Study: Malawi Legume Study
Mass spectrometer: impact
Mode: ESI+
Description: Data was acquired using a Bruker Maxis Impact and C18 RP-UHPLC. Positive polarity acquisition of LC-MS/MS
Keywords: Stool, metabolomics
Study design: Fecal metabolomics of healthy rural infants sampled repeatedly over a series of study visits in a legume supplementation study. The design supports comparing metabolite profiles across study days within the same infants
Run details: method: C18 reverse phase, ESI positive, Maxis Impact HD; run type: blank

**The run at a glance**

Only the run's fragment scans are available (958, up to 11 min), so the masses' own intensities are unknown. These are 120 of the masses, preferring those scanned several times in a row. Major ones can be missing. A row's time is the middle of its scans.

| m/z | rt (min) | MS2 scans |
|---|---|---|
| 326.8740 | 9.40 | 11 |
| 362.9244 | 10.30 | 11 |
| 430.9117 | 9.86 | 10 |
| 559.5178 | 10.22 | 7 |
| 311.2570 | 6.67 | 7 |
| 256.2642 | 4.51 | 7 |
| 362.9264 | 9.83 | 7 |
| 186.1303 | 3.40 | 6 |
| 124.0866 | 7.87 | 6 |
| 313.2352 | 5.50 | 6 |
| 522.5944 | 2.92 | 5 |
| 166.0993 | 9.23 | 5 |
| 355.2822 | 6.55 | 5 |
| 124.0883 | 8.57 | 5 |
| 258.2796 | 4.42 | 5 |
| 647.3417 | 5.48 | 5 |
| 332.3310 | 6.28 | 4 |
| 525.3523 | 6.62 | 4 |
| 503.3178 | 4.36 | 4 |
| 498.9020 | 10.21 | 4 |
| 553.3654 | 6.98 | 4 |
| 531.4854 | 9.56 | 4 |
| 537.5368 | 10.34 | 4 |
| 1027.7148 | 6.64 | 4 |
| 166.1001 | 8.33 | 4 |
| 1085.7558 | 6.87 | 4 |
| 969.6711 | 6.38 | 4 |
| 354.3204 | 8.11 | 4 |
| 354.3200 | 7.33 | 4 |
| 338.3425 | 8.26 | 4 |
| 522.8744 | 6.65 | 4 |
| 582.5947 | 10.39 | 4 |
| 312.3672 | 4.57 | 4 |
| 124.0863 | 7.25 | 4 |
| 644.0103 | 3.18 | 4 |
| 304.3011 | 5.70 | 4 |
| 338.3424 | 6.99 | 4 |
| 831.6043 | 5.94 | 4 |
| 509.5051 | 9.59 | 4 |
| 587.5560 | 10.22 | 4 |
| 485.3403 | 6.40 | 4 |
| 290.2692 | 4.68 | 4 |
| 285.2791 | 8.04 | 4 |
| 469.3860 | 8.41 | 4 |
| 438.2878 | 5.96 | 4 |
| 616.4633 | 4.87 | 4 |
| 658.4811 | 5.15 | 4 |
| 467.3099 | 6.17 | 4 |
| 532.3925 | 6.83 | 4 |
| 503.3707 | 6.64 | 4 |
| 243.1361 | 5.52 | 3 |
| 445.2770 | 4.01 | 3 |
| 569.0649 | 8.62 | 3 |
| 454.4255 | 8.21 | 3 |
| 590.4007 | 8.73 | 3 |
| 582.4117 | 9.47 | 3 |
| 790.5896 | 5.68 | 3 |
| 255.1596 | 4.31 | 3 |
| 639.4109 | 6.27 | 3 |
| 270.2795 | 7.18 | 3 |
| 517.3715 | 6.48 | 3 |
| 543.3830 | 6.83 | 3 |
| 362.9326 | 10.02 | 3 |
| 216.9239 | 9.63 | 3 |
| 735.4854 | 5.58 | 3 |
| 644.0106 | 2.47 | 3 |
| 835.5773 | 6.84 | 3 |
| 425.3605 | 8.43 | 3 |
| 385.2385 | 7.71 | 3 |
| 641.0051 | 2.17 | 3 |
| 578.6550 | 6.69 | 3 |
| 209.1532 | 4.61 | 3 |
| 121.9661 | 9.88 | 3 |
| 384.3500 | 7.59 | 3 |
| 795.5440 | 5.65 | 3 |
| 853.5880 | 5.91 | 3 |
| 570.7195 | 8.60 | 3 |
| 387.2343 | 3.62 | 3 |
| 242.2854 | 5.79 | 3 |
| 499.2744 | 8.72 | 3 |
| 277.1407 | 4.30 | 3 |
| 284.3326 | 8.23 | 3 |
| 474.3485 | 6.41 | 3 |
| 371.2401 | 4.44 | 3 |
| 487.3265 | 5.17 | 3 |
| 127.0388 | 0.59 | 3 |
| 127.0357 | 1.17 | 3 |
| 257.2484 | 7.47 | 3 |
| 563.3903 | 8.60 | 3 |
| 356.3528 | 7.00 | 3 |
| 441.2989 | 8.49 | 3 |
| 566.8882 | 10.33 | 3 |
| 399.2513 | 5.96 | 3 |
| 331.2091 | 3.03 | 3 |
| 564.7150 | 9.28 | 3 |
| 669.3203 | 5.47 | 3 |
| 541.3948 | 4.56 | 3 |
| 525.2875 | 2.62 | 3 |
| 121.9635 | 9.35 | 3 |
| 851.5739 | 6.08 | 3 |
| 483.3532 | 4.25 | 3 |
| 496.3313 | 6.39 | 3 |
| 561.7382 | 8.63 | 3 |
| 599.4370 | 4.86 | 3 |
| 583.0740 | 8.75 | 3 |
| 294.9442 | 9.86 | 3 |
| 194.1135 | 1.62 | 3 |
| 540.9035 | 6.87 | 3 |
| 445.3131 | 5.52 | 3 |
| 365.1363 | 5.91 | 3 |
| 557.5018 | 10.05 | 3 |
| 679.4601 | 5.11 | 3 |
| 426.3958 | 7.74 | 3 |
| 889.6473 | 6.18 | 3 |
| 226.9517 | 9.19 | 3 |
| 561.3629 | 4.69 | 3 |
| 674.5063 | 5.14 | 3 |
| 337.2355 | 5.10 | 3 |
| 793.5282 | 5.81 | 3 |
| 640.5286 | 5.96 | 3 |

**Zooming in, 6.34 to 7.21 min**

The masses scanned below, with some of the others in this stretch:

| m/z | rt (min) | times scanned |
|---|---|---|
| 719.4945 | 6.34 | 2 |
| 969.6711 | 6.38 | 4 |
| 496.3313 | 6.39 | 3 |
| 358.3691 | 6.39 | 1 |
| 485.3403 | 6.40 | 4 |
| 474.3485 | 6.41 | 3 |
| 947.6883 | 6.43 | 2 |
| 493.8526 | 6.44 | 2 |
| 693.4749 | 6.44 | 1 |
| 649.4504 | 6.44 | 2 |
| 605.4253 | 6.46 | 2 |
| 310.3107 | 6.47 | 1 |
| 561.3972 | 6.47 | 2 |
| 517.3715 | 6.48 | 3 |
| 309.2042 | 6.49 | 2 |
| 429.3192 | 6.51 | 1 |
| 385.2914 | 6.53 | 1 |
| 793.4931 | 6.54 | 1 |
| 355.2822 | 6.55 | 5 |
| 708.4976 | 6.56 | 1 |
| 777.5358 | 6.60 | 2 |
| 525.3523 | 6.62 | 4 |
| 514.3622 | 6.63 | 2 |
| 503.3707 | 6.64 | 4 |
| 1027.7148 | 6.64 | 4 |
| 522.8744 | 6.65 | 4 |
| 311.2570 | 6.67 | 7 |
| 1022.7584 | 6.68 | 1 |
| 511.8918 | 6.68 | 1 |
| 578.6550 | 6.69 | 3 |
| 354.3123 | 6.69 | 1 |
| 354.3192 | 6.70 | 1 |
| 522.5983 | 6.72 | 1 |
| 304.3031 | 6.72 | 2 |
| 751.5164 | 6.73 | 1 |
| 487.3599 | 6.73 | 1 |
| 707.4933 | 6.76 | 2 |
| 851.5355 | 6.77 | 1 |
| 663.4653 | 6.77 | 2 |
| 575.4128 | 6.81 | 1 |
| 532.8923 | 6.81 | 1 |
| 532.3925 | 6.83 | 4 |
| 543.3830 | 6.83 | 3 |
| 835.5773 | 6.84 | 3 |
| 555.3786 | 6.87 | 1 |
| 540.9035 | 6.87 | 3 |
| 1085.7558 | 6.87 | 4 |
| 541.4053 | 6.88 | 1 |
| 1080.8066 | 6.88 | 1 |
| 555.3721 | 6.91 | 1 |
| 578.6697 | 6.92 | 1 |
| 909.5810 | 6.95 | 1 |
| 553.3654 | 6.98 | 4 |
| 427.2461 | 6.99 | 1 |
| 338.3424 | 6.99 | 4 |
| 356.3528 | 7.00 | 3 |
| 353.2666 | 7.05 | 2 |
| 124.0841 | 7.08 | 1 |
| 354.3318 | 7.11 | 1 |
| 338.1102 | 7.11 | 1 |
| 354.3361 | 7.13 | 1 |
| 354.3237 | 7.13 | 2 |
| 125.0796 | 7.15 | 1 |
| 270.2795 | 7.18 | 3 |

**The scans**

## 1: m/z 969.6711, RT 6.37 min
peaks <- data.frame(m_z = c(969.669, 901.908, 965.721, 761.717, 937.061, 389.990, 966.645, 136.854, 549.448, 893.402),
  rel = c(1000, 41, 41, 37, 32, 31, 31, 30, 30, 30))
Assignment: Ion formula C48H98NaO17+; adduct and structure open. Another ion of the same compound would help confirm this.

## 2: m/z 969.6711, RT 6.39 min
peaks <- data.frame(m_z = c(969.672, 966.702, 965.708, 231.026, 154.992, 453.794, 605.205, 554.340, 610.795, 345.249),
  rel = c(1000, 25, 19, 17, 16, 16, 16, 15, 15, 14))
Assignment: Ion formula C48H98NaO17+; adduct and structure open. Another ion of the same compound would help confirm this.

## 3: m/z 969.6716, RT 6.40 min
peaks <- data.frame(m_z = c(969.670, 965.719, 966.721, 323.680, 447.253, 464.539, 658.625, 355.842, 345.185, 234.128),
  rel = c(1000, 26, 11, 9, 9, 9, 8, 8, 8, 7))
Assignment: Ion formula C48H98NaO17+; adduct and structure open. Another ion of the same compound would help confirm this.

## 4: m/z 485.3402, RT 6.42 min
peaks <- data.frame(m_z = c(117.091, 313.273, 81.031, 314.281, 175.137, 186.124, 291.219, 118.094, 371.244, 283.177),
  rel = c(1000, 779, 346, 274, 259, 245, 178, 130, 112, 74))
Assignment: Not annotated.

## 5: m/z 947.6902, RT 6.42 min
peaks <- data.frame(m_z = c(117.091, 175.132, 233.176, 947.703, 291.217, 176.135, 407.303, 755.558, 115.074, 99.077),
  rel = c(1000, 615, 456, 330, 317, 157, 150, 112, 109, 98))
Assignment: [M+H]+ of C48H98O17; best candidate, uncertain: CC(O)COC(C)COC(C)COC(C)COC(C)COC(C)COC(C)COC(C)COC(C)COC(C)COC(C)COC(C)COC(C)COC(C)COC(C)COC(C)CO. Confidence 0.67. Class: Organooxygen compounds.
Possible structures for C48H98O17 [M+H]+ (probability):
CC(O)COC(C)COC(C)COC(C)COC(C)COC(C)COC(C)COC(C)COC(C)COC(C)COC(C)COC(C)COC(C)COC(C)COC(C)COC(C)CO: 0.67
other: 0.33
Peak assignments:
117.091 = C6H13O2+
175.132 = C9H19O3+
233.176 = C12H25O4+
291.217 = C15H31O5+
407.303 = C21H43O7+

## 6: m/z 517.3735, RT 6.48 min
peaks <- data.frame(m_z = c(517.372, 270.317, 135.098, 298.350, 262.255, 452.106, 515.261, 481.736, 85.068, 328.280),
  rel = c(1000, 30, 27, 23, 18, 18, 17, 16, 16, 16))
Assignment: Tentative composition C26H54NaO8+. Another ion of the same compound would help confirm this.

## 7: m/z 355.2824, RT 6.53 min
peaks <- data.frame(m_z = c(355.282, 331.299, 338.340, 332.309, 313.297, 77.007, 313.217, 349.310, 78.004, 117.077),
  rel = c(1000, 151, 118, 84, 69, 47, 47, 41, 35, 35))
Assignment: Tentative composition C21H39O4+. This scan alone may not settle the call.

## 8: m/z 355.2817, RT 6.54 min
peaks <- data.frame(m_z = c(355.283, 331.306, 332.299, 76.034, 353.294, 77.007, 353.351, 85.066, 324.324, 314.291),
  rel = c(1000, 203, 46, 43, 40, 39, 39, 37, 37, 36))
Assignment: Tentative composition C21H39O4+. This scan alone may not settle the call.

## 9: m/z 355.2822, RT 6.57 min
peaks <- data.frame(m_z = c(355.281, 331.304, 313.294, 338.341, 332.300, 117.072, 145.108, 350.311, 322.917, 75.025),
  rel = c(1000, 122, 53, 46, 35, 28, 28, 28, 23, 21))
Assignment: Tentative composition C21H39O4+. This scan alone may not settle the call.

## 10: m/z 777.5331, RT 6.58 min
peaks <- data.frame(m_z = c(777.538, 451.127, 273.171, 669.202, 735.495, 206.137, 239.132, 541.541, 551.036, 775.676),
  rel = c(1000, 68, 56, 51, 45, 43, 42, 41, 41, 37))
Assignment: Tentative composition C40H78N2O10P+. This scan alone may not settle the call.

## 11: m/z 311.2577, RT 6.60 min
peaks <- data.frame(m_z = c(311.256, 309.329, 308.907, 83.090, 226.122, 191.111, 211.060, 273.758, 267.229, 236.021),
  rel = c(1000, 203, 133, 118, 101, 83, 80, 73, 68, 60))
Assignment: Ion formula C19H35O3+; adduct and structure open. This scan alone may not settle the call.

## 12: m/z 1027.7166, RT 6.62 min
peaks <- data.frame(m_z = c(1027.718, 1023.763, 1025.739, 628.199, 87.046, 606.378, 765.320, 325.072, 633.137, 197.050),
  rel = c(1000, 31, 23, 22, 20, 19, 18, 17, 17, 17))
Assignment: Tentative composition C51H104NaO18+. Another ion of the same compound would help confirm this.

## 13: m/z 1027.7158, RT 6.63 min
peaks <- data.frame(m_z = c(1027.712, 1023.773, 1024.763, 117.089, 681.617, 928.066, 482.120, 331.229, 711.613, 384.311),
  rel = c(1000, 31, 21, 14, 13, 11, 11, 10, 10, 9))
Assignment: Tentative composition C51H104NaO18+. Another ion of the same compound would help confirm this.

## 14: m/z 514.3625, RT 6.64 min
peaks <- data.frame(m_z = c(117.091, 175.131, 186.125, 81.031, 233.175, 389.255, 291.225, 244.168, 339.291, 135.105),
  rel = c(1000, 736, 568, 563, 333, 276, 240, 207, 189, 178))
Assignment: Not annotated.

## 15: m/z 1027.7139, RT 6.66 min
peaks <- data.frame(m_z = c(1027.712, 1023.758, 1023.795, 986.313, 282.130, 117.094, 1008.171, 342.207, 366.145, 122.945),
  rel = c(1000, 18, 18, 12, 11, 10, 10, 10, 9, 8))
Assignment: Tentative composition C51H104NaO18+. Another ion of the same compound would help confirm this.

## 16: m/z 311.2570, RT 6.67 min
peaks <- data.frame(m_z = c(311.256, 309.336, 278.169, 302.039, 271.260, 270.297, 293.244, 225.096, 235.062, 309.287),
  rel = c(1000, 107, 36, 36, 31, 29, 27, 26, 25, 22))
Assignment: Tentative composition C19H35O3+. This scan alone may not settle the call.

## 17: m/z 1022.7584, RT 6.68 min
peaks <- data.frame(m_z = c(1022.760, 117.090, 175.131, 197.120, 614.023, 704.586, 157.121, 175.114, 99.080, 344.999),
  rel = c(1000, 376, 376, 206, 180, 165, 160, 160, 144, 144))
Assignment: Tentative composition C51H108NO18+. Another ion of the same compound would help confirm this.

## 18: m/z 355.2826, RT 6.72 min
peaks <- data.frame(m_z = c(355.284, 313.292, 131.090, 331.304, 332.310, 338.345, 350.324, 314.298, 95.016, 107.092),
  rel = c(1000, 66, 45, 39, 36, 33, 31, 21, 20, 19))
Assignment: Ion formula C21H39O4+; adduct and structure open. This scan alone may not settle the call.

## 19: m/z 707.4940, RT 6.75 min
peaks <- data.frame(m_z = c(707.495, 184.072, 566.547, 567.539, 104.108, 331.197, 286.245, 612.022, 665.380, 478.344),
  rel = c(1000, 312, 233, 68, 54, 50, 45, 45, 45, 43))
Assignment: Fragments with one fitting formula: 104.108 C5H14NO+. Commonly read as 104.108 (choline), though other structures fit.

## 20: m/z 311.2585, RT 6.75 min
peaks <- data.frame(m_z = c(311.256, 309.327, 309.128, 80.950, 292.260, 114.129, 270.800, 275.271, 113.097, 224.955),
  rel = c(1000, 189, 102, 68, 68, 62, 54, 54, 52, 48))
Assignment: Ion formula C19H35O3+; adduct and structure open. This scan alone may not settle the call.

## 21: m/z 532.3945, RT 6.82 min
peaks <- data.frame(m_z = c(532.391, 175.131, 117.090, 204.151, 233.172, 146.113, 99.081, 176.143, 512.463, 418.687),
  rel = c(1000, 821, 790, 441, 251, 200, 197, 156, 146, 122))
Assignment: Fragments with one fitting formula: 99.081 C6H11O+.

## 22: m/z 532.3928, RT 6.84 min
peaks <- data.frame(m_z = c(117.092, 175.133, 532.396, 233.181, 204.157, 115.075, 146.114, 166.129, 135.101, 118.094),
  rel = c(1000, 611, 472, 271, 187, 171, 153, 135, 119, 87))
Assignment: Fragments with one fitting formula: 135.101 C6H15O3+, 117.092 C6H13O2+.

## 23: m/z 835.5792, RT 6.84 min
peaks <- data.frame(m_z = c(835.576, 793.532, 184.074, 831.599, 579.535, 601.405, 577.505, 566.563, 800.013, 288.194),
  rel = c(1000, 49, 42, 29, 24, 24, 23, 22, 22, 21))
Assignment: Neutral losses: C3H6 to 793.532.

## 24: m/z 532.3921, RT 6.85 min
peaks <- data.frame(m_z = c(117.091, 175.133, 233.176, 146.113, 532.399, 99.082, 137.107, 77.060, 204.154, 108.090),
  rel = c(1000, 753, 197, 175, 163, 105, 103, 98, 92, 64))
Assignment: Fragments with one fitting formula: 77.060 C3H9O2+.

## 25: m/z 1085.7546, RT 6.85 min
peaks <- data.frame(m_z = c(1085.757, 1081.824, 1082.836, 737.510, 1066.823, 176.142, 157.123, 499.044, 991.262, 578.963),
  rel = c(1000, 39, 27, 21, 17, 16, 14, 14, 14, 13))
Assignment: Ion formula C54H110NaO19+; adduct and structure open. Another ion of the same compound would help confirm this.

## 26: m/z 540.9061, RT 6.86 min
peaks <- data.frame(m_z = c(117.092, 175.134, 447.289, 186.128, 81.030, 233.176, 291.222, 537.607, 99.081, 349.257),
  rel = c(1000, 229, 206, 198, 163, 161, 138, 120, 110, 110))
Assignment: Fragments with one fitting formula: 117.092 C6H13O2+.

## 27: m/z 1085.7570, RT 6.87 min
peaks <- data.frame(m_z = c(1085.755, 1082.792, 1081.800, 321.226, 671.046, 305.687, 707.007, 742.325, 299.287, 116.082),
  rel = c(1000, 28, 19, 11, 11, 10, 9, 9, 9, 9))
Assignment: Ion formula C54H110NaO19+; adduct and structure open. Another ion of the same compound would help confirm this.

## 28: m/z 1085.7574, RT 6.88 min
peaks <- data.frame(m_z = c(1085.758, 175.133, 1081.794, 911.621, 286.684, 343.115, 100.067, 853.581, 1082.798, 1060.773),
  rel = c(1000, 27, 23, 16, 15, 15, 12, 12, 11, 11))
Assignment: Ion formula C54H110NaO19+; adduct and structure open. Another ion of the same compound would help confirm this.

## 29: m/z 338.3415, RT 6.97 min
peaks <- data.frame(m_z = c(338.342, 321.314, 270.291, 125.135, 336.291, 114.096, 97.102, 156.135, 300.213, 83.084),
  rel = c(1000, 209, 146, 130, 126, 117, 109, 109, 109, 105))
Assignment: C22H44NO+; most likely C22H43NO as [M+H]+. No structure assigned.

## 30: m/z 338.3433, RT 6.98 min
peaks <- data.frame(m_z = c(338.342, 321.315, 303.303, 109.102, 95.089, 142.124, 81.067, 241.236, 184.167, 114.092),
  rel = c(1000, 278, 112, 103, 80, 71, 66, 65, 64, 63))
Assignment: Probably FA 22:1 amide, C22H43NO, as [M+H]+.

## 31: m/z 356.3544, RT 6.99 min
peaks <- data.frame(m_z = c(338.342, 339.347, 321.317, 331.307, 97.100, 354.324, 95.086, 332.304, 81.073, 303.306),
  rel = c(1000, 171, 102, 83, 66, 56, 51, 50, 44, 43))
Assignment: C22H46NO2+; most likely C22H45NO2 as [M+H]+. No structure assigned. Confidence 0.83.
Peak assignments:
95.086 = C7H11+
97.100 = C7H13+
303.306 = C22H39+ loss of 2 H2O + NH3
321.317 = C22H41O+ loss of H2O + NH3
338.342 = C22H44NO+ loss of H2O

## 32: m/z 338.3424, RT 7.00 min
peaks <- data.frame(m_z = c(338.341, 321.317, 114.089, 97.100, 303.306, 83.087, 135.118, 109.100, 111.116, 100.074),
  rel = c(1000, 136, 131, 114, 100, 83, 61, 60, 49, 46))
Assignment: Probably FA 22:1 amide, C22H43NO, as [M+H]+.

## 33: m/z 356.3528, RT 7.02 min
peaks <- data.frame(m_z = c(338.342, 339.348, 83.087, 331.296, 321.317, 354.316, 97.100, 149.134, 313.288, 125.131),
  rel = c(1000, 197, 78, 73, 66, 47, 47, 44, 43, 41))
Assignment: C22H46NO2+; most likely C22H45NO2 as [M+H]+. No structure assigned. This scan alone may not settle the call. Confidence 0.78.
Peak assignments:
97.100 = C7H13+
125.131 = C9H17+
321.317 = C22H41O+ loss of H2O + NH3
338.342 = C22H44NO+ loss of H2O

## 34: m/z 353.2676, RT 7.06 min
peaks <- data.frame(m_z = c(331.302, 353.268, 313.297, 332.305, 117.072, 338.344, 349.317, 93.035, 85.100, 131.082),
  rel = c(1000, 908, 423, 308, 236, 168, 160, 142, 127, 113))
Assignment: Tentative composition C21H37O4+. This scan alone may not settle the call. Some main peaks are unassigned, so the spectrum may be mixed.

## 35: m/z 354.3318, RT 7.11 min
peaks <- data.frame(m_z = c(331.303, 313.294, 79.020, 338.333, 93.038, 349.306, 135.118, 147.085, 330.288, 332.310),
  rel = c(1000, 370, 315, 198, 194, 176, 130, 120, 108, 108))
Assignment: Unknown.

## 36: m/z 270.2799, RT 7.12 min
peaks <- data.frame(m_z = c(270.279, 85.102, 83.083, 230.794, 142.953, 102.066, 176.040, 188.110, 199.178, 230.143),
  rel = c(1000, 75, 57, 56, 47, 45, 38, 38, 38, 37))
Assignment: Tentative composition C17H36NO+.

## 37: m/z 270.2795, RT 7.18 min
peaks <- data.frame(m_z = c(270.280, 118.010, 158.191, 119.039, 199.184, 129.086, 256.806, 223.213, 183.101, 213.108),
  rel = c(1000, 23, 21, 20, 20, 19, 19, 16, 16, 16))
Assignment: Tentative composition C17H36NO+. This scan alone may not settle the call.

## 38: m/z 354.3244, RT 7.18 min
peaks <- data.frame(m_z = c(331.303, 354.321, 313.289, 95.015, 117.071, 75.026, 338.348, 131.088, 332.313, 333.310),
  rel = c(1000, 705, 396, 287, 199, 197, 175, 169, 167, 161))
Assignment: Fragments with one fitting formula: 117.071 C9H9+.

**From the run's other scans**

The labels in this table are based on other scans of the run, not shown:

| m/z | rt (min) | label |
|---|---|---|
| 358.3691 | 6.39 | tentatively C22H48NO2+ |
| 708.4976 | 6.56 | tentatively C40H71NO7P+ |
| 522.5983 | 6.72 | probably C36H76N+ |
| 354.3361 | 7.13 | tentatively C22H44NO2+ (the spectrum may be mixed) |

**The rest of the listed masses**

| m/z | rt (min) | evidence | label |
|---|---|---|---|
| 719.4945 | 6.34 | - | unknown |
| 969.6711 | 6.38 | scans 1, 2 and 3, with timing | probably [M+Na]+ of the molecule that gives 947.6883 (C48H98O17), usually a lab contaminant |
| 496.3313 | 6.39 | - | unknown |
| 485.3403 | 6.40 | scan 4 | unknown |
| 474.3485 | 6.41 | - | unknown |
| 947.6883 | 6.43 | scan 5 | tentatively CC(O)COC(C)COC(C)COC(C)COC(C)COC(C)COC(C)COC(C)COC(C)COC(C)COC(C)COC(C)COC(C)COC(C)COC(C)COC(C)CO, C48H98O17 [M+H]+, usually a lab contaminant |
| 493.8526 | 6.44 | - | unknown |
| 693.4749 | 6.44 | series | likely an ethoxylated polymer, in a series with steps of C2H4O |
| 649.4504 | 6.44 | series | likely an ethoxylated polymer, in a series with steps of C2H4O |
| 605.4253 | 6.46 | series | likely an ethoxylated polymer, in a series with steps of C2H4O |
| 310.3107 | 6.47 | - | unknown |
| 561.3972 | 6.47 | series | likely an ethoxylated polymer, in a series with steps of C2H4O |
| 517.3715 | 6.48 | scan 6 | tentatively C26H54NaO8+, in a PEG-type series, so probably a contaminant |
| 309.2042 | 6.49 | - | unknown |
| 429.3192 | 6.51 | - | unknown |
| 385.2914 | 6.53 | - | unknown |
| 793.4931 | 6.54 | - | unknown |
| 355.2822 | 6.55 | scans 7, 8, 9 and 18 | tentatively C21H39O4+ |
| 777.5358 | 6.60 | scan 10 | tentatively C40H78N2O10P+ |
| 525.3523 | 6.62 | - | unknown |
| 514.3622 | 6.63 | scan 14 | unknown |
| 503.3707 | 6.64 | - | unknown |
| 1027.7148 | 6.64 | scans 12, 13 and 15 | tentatively C51H104NaO18+ |
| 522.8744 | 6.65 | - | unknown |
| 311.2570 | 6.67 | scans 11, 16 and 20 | probably C19H35O3+ |
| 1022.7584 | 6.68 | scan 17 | tentatively C51H108NO18+ |
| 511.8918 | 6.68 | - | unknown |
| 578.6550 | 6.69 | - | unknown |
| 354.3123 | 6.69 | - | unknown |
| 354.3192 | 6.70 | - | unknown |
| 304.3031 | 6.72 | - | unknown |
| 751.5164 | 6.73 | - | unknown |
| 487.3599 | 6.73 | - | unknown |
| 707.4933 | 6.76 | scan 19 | unknown |
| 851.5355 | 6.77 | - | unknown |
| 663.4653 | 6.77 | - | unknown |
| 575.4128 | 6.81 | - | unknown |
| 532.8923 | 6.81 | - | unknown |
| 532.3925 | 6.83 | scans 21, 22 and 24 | unknown |
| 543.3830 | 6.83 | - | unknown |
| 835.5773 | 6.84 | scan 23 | unknown |
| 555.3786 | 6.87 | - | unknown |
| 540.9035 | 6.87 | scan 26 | unknown |
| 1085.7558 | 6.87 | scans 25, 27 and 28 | probably C54H110NaO19+ |
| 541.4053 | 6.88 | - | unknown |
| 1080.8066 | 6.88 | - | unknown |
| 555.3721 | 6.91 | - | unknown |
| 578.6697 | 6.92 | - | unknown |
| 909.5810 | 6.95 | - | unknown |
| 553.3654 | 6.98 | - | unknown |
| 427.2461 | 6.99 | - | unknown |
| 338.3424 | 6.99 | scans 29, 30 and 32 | likely FA 22:1 amide, C22H43NO [M+H]+, usually a lab contaminant |
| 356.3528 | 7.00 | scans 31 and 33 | probably C22H45NO2 [M+H]+ |
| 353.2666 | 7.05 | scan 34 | tentatively C21H37O4+ (the spectrum may be mixed) |
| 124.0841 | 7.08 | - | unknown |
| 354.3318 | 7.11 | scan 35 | unknown |
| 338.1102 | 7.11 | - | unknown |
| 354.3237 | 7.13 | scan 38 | unknown |
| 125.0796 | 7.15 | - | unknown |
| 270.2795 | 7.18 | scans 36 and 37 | tentatively C17H36NO+ |

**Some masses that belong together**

- At 6.43 min, 2 masses probably come from one molecule, tentatively CC(O)COC(C)COC(C)COC(C)COC(C)COC(C)COC(C)COC(C)COC(C)COC(C)COC(C)COC(C)COC(C)COC(C)COC(C)COC(C)CO (C48H98O17), usually a lab contaminant: 947.6883 [M+H]+ and 969.6711 [M+Na]+.